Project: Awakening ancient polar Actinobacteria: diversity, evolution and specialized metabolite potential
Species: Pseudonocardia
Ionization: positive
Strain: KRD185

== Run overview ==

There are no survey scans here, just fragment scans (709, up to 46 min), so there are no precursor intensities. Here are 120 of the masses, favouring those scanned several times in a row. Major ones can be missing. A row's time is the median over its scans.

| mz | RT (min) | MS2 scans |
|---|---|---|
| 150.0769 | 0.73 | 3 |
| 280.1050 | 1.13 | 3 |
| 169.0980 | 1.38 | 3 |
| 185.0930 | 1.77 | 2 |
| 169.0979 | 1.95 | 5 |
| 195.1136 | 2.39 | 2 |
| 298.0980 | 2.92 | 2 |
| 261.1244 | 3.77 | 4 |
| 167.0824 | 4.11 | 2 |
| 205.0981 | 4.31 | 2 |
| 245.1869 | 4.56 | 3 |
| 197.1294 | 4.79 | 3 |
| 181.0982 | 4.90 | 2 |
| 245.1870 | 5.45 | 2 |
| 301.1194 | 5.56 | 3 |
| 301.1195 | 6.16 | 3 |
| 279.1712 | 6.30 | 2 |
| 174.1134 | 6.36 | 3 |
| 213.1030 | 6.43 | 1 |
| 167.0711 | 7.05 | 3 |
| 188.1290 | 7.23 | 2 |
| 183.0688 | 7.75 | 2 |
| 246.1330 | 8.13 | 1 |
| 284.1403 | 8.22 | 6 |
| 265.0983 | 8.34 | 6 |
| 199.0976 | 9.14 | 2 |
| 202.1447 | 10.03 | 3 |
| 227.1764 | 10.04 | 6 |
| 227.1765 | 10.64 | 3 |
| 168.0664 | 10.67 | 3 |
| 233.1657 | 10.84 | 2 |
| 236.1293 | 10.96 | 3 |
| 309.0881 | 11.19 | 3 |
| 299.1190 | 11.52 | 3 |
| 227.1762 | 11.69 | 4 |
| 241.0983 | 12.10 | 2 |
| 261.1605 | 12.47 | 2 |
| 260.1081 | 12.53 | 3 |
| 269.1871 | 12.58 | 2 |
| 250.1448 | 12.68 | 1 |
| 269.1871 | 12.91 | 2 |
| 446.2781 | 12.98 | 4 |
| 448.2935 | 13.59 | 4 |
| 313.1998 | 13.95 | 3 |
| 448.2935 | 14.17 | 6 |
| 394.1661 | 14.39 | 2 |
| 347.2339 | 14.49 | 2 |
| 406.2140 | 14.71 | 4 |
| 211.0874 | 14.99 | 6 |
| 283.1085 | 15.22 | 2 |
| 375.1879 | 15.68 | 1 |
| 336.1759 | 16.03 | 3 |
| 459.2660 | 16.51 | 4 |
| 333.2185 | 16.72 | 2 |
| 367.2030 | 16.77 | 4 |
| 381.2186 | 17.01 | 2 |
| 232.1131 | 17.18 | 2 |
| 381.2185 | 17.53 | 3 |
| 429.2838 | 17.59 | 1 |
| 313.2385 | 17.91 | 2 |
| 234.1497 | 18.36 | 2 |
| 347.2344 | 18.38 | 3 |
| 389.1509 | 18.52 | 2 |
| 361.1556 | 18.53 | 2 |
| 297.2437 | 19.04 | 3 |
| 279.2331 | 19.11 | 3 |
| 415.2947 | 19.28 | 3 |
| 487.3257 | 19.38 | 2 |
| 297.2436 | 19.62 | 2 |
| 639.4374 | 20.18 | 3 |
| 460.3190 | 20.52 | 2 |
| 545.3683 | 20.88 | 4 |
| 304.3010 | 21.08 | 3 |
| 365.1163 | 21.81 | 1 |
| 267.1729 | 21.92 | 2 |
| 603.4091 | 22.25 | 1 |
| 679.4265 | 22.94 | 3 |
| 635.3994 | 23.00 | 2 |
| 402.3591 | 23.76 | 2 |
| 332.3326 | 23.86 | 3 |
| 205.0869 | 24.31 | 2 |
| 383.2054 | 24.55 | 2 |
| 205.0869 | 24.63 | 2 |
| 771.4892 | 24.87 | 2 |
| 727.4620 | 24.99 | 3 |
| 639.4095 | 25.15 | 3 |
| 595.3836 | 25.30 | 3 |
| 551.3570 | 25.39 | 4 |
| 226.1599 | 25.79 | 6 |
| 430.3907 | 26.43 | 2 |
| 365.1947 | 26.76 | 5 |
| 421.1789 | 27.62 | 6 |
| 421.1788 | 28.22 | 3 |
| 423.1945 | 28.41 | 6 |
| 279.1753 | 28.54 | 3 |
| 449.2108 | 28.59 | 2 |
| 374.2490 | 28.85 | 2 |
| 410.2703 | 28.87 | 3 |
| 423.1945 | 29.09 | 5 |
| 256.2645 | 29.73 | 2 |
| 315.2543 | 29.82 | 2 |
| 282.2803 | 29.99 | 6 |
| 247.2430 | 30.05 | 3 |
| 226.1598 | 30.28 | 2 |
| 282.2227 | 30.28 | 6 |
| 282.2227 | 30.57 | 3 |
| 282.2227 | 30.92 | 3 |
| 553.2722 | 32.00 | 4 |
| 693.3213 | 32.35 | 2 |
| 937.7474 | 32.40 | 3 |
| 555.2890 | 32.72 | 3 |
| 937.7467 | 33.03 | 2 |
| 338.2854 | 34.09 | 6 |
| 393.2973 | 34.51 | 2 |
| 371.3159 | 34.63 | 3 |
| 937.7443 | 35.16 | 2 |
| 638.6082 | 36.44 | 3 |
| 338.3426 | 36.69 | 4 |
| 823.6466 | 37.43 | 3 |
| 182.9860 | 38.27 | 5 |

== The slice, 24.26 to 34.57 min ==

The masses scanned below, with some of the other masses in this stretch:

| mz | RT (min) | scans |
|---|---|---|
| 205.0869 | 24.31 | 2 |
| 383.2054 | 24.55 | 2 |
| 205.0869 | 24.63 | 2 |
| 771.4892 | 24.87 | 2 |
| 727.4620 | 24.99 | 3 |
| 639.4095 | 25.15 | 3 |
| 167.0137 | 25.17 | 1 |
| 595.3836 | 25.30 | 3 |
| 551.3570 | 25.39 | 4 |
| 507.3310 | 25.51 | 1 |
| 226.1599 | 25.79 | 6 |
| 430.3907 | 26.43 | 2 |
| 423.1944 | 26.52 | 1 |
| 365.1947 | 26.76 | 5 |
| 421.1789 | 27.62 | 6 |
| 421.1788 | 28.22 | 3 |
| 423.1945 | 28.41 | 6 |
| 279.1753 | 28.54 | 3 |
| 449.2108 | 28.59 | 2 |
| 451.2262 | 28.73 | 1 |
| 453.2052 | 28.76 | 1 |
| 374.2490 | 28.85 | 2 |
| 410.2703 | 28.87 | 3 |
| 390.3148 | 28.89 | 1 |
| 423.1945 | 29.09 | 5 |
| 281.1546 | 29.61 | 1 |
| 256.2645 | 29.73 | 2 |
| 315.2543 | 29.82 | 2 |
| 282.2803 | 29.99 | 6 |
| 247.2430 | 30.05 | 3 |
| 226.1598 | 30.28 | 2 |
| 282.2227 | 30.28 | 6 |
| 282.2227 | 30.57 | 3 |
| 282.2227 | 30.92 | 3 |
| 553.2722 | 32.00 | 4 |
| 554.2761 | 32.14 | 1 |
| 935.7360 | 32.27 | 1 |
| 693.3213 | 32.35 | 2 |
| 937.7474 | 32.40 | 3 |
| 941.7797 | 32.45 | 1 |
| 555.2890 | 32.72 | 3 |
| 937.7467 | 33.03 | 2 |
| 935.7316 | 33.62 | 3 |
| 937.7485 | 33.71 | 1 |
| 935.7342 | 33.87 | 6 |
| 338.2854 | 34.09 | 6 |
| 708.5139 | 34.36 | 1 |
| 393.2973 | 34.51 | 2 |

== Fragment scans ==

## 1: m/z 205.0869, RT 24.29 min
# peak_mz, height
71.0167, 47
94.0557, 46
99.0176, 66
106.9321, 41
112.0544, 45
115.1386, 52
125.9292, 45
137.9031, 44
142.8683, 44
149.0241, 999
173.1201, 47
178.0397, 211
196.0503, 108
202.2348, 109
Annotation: Best ion formula, uncertain: C12H13O3+. (p = 0.88).
Peak formulas, by exact mass:
  149.0241: C8H5O3+ (loss of C4H8)

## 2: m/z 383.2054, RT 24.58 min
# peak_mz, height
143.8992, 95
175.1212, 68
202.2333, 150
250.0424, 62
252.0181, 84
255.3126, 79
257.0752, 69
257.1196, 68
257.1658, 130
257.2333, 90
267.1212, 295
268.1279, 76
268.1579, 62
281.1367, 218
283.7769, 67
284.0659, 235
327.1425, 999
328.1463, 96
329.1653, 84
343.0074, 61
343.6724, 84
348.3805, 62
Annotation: Tentatively Tributyl citrate, CCCCOC(=O)CC(O)(CC(=O)OCCCC)C(=O)OCCCC (C18H32O7, [M+Na]+). (p = 0.61). Likely class: Carboxylic acids and derivatives.
Candidates for C18H32O7 [M+Na]+, with the chance of each:
  0.61 Tributyl citrate, CCCCOC(=O)CC(O)(CC(=O)OCCCC)C(=O)OCCCC
  0.07 C#CCOCCOCCOCCOCCOCCC(=O)OC(C)(C)C
  0.04 tris(2-methylpropyl) 2-hydroxypropane-1,2,3-tricarboxylate, CC(C)COC(=O)CC(O)(CC(=O)OCC(C)C)C(=O)OCC(C)C
  0.04 tributan-2-yl 2-hydroxypropane-1,2,3-tricarboxylate, CCC(C)OC(=O)CC(O)(CC(=O)OC(C)CC)C(=O)OC(C)CC
  0.24 not listed
Peak formulas, by exact mass:
  267.1212: C12H20NaO5+
  281.1367: C13H22NaO5+
  327.1425: C14H24NaO7+ (loss of C4H8)

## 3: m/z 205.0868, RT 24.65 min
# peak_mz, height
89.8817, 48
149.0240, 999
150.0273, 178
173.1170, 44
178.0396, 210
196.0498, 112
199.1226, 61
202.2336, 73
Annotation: The ion is C12H13O3+. This scan alone may not settle the call. (p = 0.92).
Peak formulas, by exact mass:
  149.0240: C8H5O3+ (loss of C4H8)

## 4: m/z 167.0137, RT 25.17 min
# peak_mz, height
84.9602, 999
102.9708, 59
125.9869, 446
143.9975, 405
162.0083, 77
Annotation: Likely inorganic or metal-containing ion. (p = 0.80)

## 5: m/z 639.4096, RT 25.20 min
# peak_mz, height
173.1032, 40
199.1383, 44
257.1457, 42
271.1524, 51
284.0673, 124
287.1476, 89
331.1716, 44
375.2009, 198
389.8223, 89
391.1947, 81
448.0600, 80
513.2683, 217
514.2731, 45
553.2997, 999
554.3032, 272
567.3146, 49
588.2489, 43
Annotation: Best ion formula, uncertain: C33H60NaO10+. (p = 0.67).
Peak formulas, by exact mass:
  271.1524: C12H24NaO5+
  287.1476: C12H24NaO6+
  391.1947: C16H32NaO9+
  513.2683: C24H42NaO10+
  553.2997: C27H46NaO10+ (loss of C6H14)
  567.3146: C28H48NaO10+ (loss of C5H12)

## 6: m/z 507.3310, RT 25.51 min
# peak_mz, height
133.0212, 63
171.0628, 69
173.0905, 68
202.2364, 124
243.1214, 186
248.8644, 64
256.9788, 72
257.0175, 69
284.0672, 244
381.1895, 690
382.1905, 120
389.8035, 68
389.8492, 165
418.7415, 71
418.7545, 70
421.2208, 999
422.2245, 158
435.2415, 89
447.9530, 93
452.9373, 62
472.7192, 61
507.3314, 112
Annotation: Best ion formula, uncertain: C27H48NaO7+. (p = 0.58).
Peak formulas, by exact mass:
  171.0628: C6H12NaO4+
  243.1214: C10H20NaO5+
  381.1895: C18H30NaO7+
  421.2208: C21H34NaO7+ (loss of C6H14)
  507.3314: C27H48NaO7+ precursor

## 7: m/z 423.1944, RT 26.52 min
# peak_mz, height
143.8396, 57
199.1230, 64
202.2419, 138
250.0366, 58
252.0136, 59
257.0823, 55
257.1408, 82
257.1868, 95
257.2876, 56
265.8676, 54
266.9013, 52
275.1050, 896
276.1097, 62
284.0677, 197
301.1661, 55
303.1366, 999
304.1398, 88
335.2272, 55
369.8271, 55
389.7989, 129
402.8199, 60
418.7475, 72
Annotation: Best ion formula, uncertain: C25H23N6O+. (p = 0.60).
Peak formulas, by exact mass:
  199.1230: C13H15N2+
  257.0823: C16H9N4+
  257.1408: C14H17N4O+
  275.1050: C15H11N6+
  303.1366: C17H15N6+

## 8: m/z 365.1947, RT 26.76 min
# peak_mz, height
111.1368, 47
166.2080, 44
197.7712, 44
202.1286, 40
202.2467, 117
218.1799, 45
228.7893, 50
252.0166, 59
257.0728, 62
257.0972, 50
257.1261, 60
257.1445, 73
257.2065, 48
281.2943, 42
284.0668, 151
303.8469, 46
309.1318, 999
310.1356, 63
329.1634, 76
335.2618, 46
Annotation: Ion C18H30NaO6+, likely [M+Na]+ of C18H30O6; structure open. This scan alone may not settle the call. (p = 0.90).
Candidates for C18H30O6 [M+Na]+, with the chance of each:
  0.26 tributyl (Z)-prop-1-ene-1,2,3-tricarboxylate, CCCCOC(=O)C=C(CC(=O)OCCCC)C(=O)OCCCC
  0.06 tris(2-methylpropyl) (E)-prop-1-ene-1,2,3-tricarboxylate, CC(C)COC(=O)C=C(CC(=O)OCC(C)C)C(=O)OCC(C)C
  0.06 tributyl cyclopropane-1,2,3-tricarboxylate, CCCCOC(=O)C1C(C(=O)OCCCC)C1C(=O)OCCCC
  0.03 tris(2-methylpropyl) cyclopropane-1,2,3-tricarboxylate, CC(C)COC(=O)C1C(C(=O)OCC(C)C)C1C(=O)OCC(C)C
  0.59 not listed
Peak formulas, by exact mass:
  309.1318: C14H22NaO6+ (loss of C4H8)

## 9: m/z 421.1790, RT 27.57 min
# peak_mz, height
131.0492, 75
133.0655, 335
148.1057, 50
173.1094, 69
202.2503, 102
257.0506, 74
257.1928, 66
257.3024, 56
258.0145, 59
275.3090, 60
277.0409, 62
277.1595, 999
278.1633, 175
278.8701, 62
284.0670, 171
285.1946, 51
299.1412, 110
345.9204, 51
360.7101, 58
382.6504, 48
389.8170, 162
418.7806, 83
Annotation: Best ion formula, uncertain: C27H26NaO3+. (p = 0.58).
Peak formulas, by exact mass:
  131.0492: C9H7O+
  133.0655: C9H9O+
  277.1595: C20H21O+
  299.1412: C20H20NaO+

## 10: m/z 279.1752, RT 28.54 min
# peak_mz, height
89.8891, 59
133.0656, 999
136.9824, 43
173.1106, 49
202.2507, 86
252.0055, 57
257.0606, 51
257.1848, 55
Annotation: Best ion formula, uncertain: C20H23O+. This scan alone may not settle the call. (p = 0.82).
Peak formulas, by exact mass:
  133.0656: C9H9O+

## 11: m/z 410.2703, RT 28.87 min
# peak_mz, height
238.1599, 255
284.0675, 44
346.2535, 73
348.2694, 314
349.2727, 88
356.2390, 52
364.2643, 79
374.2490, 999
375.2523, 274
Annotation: Best ion formula, uncertain: C26H36NO3+. (p = 0.71).
Peak formulas, by exact mass:
  238.1599: C17H20N+
  346.2535: C25H32N+ (loss of CH2O2 + H2O)
  348.2694: C25H34N+ (loss of CH2O3)
  356.2390: C26H30N+ (loss of 3 H2O)
  364.2643: C25H34NO+ (loss of CH2O2)
  374.2490: C26H32NO+ (loss of 2 H2O)

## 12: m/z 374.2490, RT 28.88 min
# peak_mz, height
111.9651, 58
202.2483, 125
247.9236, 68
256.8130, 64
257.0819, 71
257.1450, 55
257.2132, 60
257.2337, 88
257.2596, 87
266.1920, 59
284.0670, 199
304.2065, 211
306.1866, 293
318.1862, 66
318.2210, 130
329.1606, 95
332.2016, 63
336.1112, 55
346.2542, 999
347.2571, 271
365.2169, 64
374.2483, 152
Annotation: Best ion formula, uncertain: C26H32NO+. (p = 0.70).
Peak formulas, by exact mass:
  266.1920: C19H24N+
  304.2065: C22H26N+ (loss of C4H6O)
  306.1866: C21H24NO+ (loss of C5H8)
  318.1862: C22H24NO+ (loss of C4H8)
  318.2210: C23H28N+ (loss of C3H4O)
  332.2016: C23H26NO+ (loss of C3H6)
  346.2542: C25H32N+ (loss of CO)
  374.2483: C26H32NO+ precursor

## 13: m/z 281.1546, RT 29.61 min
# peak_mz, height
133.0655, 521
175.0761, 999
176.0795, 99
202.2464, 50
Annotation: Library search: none. Ranked ion formulas (unconfirmed): C19H21O2+ 0.81. Assuming C19H21O2+: peaks explained: 175.0761 C11H11O2+, 133.0655 C9H9O+.

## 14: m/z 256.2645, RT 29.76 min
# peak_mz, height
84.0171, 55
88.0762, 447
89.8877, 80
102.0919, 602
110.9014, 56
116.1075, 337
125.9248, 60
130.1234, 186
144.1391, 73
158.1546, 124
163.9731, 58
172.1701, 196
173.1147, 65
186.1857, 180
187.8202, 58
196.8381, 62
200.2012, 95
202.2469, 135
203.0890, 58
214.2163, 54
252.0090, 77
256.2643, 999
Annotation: [M+H]+ of C16H33NO; a weak lead is amylamine-C11:0, CCCCCCCCCCC(=O)NCCCCC or something close to it. (p = 0.68). Likely class: Fatty Acyls.
Peak formulas, by exact mass:
  88.0762: C4H10NO+
  102.0919: C5H12NO+
  116.1075: C6H14NO+
  130.1234: C7H16NO+
  144.1391: C8H18NO+
  158.1546: C9H20NO+ (loss of C7H14)
  172.1701: C10H22NO+ (loss of C6H12)
  186.1857: C11H24NO+ (loss of C5H10)
  200.2012: C12H26NO+ (loss of C4H8)
  214.2163: C13H28NO+ (loss of C3H6)
  256.2643: C16H34NO+ precursor

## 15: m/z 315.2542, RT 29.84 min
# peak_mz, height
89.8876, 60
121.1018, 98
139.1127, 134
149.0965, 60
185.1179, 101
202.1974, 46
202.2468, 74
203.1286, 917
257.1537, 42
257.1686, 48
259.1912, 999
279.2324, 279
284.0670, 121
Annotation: [M+H]+ of C18H34O4, probably Dibutyl sebacate, CCCCOC(=O)CCCCCCCCC(=O)OCCCC. (p = 0.83). Likely class: Fatty Acyls.
Candidates for C18H34O4 [M+H]+, with the chance of each:
  0.83 Dibutyl sebacate, CCCCOC(=O)CCCCCCCCC(=O)OCCCC
  0.17 not listed
Peak formulas, by exact mass:
  121.1018: C9H13+
  139.1127: C9H15O+
  149.0965: C10H13O+
  185.1179: C10H17O3+
  203.1286: C10H19O4+
  259.1912: C14H27O4+ (piece *OC(=O)CCCCCCCCC(=O)OCCCC)
  279.2324: C18H31O2+ (loss of 2 H2O)

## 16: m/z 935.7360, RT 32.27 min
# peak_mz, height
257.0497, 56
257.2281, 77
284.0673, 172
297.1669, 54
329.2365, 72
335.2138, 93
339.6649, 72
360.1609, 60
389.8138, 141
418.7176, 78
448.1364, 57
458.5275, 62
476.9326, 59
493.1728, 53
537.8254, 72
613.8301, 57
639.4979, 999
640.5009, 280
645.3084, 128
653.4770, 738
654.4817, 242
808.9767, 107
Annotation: Ion C57H100NaO8+, likely [M+Na]+ of C57H100O8; structure open. (p = 0.75).
Peak formulas, by exact mass:
  297.1669: C14H26NaO5+

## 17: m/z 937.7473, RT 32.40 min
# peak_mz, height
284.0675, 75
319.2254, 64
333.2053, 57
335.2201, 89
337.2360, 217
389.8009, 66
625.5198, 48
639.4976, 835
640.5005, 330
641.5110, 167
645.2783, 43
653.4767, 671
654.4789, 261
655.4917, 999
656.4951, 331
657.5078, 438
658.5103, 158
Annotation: Best ion formula, uncertain: C57H102NaO8+.
Peak formulas, by exact mass:
  319.2254: C18H32NaO3+
  335.2201: C18H32NaO4+
  337.2360: C18H34NaO4+
  641.5110: C39H70NaO5+
  653.4767: C39H66NaO6+
  655.4917: C39H68NaO6+

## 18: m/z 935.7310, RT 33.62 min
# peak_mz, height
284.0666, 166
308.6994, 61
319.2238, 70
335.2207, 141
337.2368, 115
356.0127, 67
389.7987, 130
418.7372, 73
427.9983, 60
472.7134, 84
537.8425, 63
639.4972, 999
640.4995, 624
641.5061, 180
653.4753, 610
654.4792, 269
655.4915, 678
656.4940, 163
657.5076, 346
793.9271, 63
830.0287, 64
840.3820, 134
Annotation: Best ion formula, uncertain: C57H100NaO8+.
Peak formulas, by exact mass:
  319.2238: C18H32NaO3+
  335.2207: C18H32NaO4+
  653.4753: C39H66NaO6+
  655.4915: C39H68NaO6+

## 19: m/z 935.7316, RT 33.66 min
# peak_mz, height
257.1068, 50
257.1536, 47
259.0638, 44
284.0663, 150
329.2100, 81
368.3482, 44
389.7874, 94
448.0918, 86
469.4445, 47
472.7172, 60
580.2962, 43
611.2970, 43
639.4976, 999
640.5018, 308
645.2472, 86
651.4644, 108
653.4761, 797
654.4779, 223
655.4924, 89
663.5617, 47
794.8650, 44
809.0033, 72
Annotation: Best ion formula, uncertain: C57H100NaO8+.
Peak formulas, by exact mass:
  257.1536: C17H21O2+
  329.2100: C19H30NaO3+
  653.4761: C39H66NaO6+

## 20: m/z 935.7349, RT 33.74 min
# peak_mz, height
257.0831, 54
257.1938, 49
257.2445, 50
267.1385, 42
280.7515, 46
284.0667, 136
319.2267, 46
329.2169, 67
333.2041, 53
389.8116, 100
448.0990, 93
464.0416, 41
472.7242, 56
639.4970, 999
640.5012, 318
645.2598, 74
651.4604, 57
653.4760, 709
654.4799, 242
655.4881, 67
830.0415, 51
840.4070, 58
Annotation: Best ion formula, uncertain: C57H100NaO8+.
Peak formulas, by exact mass:
  267.1385: C18H19O2+
  319.2267: C20H31O3+
  333.2041: C18H30NaO4+
  651.4604: C39H64NaO6+
  653.4760: C39H66NaO6+

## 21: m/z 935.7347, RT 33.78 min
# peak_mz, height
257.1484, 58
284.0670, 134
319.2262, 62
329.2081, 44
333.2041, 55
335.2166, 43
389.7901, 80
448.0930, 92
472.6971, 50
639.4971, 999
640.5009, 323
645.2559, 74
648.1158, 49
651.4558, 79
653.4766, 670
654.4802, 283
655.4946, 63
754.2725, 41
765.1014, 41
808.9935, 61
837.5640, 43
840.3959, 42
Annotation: Best ion formula, uncertain: C57H100NaO8+.
Peak formulas, by exact mass:
  329.2081: C19H30NaO3+
  333.2041: C18H30NaO4+

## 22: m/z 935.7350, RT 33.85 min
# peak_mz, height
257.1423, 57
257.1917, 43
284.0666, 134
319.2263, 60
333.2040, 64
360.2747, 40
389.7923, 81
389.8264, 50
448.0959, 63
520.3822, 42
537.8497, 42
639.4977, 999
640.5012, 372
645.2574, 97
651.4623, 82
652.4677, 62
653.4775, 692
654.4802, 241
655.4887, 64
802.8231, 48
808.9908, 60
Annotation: Best ion formula, uncertain: C57H100NaO8+.
Peak formulas, by exact mass:
  333.2040: C18H30NaO4+
  651.4623: C39H64NaO6+

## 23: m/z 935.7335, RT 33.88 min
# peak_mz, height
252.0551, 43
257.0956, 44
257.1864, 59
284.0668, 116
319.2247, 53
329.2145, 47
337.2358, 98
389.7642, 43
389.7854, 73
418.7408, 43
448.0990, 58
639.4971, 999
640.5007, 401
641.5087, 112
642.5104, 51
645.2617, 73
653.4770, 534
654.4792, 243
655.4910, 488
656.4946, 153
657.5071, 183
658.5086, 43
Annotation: Best ion formula, uncertain: C57H100NaO8+.
Peak formulas, by exact mass:
  257.0956: C19H13O+
  319.2247: C18H32NaO3+
  337.2358: C18H34NaO4+
  655.4910: C39H68NaO6+
  657.5071: C39H70NaO6+

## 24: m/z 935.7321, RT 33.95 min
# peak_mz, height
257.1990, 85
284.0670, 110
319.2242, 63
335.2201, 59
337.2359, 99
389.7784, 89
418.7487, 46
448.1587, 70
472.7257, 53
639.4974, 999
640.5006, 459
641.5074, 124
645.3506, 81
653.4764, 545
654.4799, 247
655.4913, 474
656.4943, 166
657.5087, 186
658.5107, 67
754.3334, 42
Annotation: Best ion formula, uncertain: C57H100NaO8+. This scan alone may not settle the call. (p = 0.64).
Peak formulas, by exact mass:
  319.2242: C18H32NaO3+
  335.2201: C18H32NaO4+
  337.2359: C18H34NaO4+
  655.4913: C39H68NaO6+

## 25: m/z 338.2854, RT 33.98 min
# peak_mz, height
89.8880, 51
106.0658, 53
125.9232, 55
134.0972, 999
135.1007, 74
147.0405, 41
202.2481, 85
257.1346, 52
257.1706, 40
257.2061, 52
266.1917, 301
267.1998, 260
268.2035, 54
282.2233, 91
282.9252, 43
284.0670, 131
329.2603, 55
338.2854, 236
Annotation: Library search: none. Ranked ion formulas (unconfirmed): C24H36N+ 0.72. Assuming C24H36N+: fragments: 282.2233 C20H28N+, 266.1917 C19H24N+, 134.0972 C9H12N+, 106.0658 C7H8N+.

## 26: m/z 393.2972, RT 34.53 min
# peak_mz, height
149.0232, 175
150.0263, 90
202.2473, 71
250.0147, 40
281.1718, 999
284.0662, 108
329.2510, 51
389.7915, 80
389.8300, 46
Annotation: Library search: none. Ranked ion formulas (unconfirmed): C19H41N2O6+ 0.08.

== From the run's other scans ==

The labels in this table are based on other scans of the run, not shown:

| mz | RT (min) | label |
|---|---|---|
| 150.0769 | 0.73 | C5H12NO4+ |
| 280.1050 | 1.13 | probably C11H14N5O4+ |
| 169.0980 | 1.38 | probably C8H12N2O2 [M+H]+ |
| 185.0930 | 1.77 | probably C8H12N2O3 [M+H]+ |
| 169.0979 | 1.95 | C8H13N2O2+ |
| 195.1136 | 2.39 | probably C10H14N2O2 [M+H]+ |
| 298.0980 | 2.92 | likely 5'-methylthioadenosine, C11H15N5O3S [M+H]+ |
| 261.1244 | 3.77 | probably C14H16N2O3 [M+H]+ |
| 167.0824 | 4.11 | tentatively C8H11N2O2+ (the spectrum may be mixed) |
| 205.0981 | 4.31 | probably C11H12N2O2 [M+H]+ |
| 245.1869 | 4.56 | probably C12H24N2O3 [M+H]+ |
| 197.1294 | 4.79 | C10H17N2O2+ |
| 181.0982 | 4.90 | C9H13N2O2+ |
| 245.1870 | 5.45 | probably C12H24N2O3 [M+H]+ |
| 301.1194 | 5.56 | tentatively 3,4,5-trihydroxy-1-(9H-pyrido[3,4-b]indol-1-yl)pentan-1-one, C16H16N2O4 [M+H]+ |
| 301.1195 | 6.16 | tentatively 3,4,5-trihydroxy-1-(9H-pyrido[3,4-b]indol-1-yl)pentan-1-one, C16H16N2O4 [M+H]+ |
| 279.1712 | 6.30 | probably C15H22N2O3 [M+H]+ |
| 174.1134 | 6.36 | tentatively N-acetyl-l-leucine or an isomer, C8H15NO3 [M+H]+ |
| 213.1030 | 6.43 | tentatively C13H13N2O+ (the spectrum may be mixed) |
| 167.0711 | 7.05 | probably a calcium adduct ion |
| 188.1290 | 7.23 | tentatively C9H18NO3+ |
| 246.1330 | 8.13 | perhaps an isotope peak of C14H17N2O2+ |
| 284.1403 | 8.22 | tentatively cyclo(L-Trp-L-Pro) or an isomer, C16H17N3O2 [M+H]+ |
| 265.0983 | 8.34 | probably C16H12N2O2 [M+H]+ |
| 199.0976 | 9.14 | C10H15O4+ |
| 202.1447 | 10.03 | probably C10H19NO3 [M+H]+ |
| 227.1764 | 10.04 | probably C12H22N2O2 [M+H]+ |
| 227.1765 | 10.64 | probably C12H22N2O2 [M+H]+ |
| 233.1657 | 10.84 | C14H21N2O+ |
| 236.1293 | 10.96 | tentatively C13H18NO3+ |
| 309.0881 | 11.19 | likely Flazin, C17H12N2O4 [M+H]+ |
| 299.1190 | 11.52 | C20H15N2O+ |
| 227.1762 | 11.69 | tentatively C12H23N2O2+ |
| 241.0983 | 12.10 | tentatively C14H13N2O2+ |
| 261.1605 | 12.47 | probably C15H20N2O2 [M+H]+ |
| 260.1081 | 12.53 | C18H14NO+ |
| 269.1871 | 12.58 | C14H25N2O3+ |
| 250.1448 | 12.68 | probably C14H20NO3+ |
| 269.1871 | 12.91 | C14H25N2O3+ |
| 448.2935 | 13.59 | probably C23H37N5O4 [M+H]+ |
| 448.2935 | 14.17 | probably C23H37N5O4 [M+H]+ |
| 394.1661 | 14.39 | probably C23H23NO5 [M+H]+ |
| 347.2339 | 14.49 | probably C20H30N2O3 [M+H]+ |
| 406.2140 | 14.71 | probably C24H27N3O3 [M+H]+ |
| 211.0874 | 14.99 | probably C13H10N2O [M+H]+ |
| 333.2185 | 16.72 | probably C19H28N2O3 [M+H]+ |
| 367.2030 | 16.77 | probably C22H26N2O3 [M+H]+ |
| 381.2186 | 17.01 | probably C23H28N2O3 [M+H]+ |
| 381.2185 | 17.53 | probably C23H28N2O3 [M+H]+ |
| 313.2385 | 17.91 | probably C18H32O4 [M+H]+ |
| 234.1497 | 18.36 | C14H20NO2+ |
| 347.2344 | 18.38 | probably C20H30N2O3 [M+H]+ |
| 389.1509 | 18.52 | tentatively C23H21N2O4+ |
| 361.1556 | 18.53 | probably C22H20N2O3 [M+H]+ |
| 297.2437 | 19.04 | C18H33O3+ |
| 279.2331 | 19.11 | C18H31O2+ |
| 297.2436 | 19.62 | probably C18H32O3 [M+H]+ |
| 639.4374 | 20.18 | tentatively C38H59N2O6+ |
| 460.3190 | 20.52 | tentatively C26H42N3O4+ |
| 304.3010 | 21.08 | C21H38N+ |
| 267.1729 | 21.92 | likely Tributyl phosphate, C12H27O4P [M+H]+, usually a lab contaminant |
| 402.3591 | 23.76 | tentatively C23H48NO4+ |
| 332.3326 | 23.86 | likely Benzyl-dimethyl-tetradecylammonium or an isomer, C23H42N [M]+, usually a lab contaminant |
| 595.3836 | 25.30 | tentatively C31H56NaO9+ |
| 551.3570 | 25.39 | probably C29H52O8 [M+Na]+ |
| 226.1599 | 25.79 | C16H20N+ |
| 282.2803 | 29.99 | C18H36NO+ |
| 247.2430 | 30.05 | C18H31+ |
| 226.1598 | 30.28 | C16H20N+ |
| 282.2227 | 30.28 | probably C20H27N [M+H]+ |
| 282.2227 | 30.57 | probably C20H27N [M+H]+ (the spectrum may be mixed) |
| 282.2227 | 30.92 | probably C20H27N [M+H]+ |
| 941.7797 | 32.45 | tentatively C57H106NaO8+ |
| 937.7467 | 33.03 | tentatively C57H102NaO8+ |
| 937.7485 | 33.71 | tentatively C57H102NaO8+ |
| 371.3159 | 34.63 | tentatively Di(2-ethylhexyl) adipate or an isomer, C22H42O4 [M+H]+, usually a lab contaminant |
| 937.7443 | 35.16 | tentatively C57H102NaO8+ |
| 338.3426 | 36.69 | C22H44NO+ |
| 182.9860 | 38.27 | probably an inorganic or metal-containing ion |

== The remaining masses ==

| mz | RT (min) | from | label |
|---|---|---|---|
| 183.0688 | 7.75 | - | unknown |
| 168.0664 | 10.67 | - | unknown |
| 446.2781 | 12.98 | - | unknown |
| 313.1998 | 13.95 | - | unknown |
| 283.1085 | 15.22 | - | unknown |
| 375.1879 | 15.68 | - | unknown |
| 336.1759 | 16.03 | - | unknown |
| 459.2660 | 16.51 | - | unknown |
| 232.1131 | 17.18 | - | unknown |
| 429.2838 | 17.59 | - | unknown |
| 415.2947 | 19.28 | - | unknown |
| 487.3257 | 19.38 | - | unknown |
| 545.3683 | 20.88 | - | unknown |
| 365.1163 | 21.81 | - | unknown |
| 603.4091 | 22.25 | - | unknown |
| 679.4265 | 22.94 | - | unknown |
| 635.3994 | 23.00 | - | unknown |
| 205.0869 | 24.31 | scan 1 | tentatively C12H13O3+ |
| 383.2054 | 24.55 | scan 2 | tentatively Tributyl citrate, C18H32O7 [M+Na]+, usually a lab contaminant |
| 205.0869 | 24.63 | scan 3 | probably C12H13O3+ |
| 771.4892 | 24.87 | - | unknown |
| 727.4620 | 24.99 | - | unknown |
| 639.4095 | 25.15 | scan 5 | tentatively C33H60NaO10+ |
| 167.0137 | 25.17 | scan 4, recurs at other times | probably an inorganic or metal-containing ion (perhaps background, or a peak's tail) |
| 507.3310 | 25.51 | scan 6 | tentatively C27H48NaO7+ |
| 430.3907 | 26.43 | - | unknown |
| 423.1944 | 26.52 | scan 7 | tentatively C25H23N6O+ |
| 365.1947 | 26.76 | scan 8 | probably C18H30O6 [M+Na]+ |
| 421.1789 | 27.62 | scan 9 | tentatively C27H26NaO3+ |
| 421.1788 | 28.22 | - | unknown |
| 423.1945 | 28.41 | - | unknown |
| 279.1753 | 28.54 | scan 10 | tentatively C20H23O+ |
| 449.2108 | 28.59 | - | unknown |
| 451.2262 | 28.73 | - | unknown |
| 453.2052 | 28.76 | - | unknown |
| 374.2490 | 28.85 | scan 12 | tentatively C26H32NO+ |
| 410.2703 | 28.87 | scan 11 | tentatively C26H36NO3+ |
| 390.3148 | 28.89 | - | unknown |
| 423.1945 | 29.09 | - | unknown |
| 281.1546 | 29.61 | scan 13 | unknown |
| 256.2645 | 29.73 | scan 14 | tentatively amylamine-C11:0 or an isomer, C16H33NO [M+H]+ |
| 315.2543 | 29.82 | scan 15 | likely Dibutyl sebacate, C18H34O4 [M+H]+, usually a lab contaminant |
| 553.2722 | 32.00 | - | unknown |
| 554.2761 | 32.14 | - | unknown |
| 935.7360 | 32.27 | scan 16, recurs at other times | probably C57H100O8 [M+Na]+ (perhaps background, or a peak's tail) |
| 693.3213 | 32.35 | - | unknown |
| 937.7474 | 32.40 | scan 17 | tentatively C57H102NaO8+ |
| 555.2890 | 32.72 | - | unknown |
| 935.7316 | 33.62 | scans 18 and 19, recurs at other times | tentatively C57H100NaO8+ (perhaps background, or a peak's tail) |
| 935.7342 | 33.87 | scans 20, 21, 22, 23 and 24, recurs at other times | tentatively C57H100NaO8+ (perhaps background, or a peak's tail) |
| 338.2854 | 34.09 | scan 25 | unknown |
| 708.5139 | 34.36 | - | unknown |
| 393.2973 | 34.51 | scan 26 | unknown |
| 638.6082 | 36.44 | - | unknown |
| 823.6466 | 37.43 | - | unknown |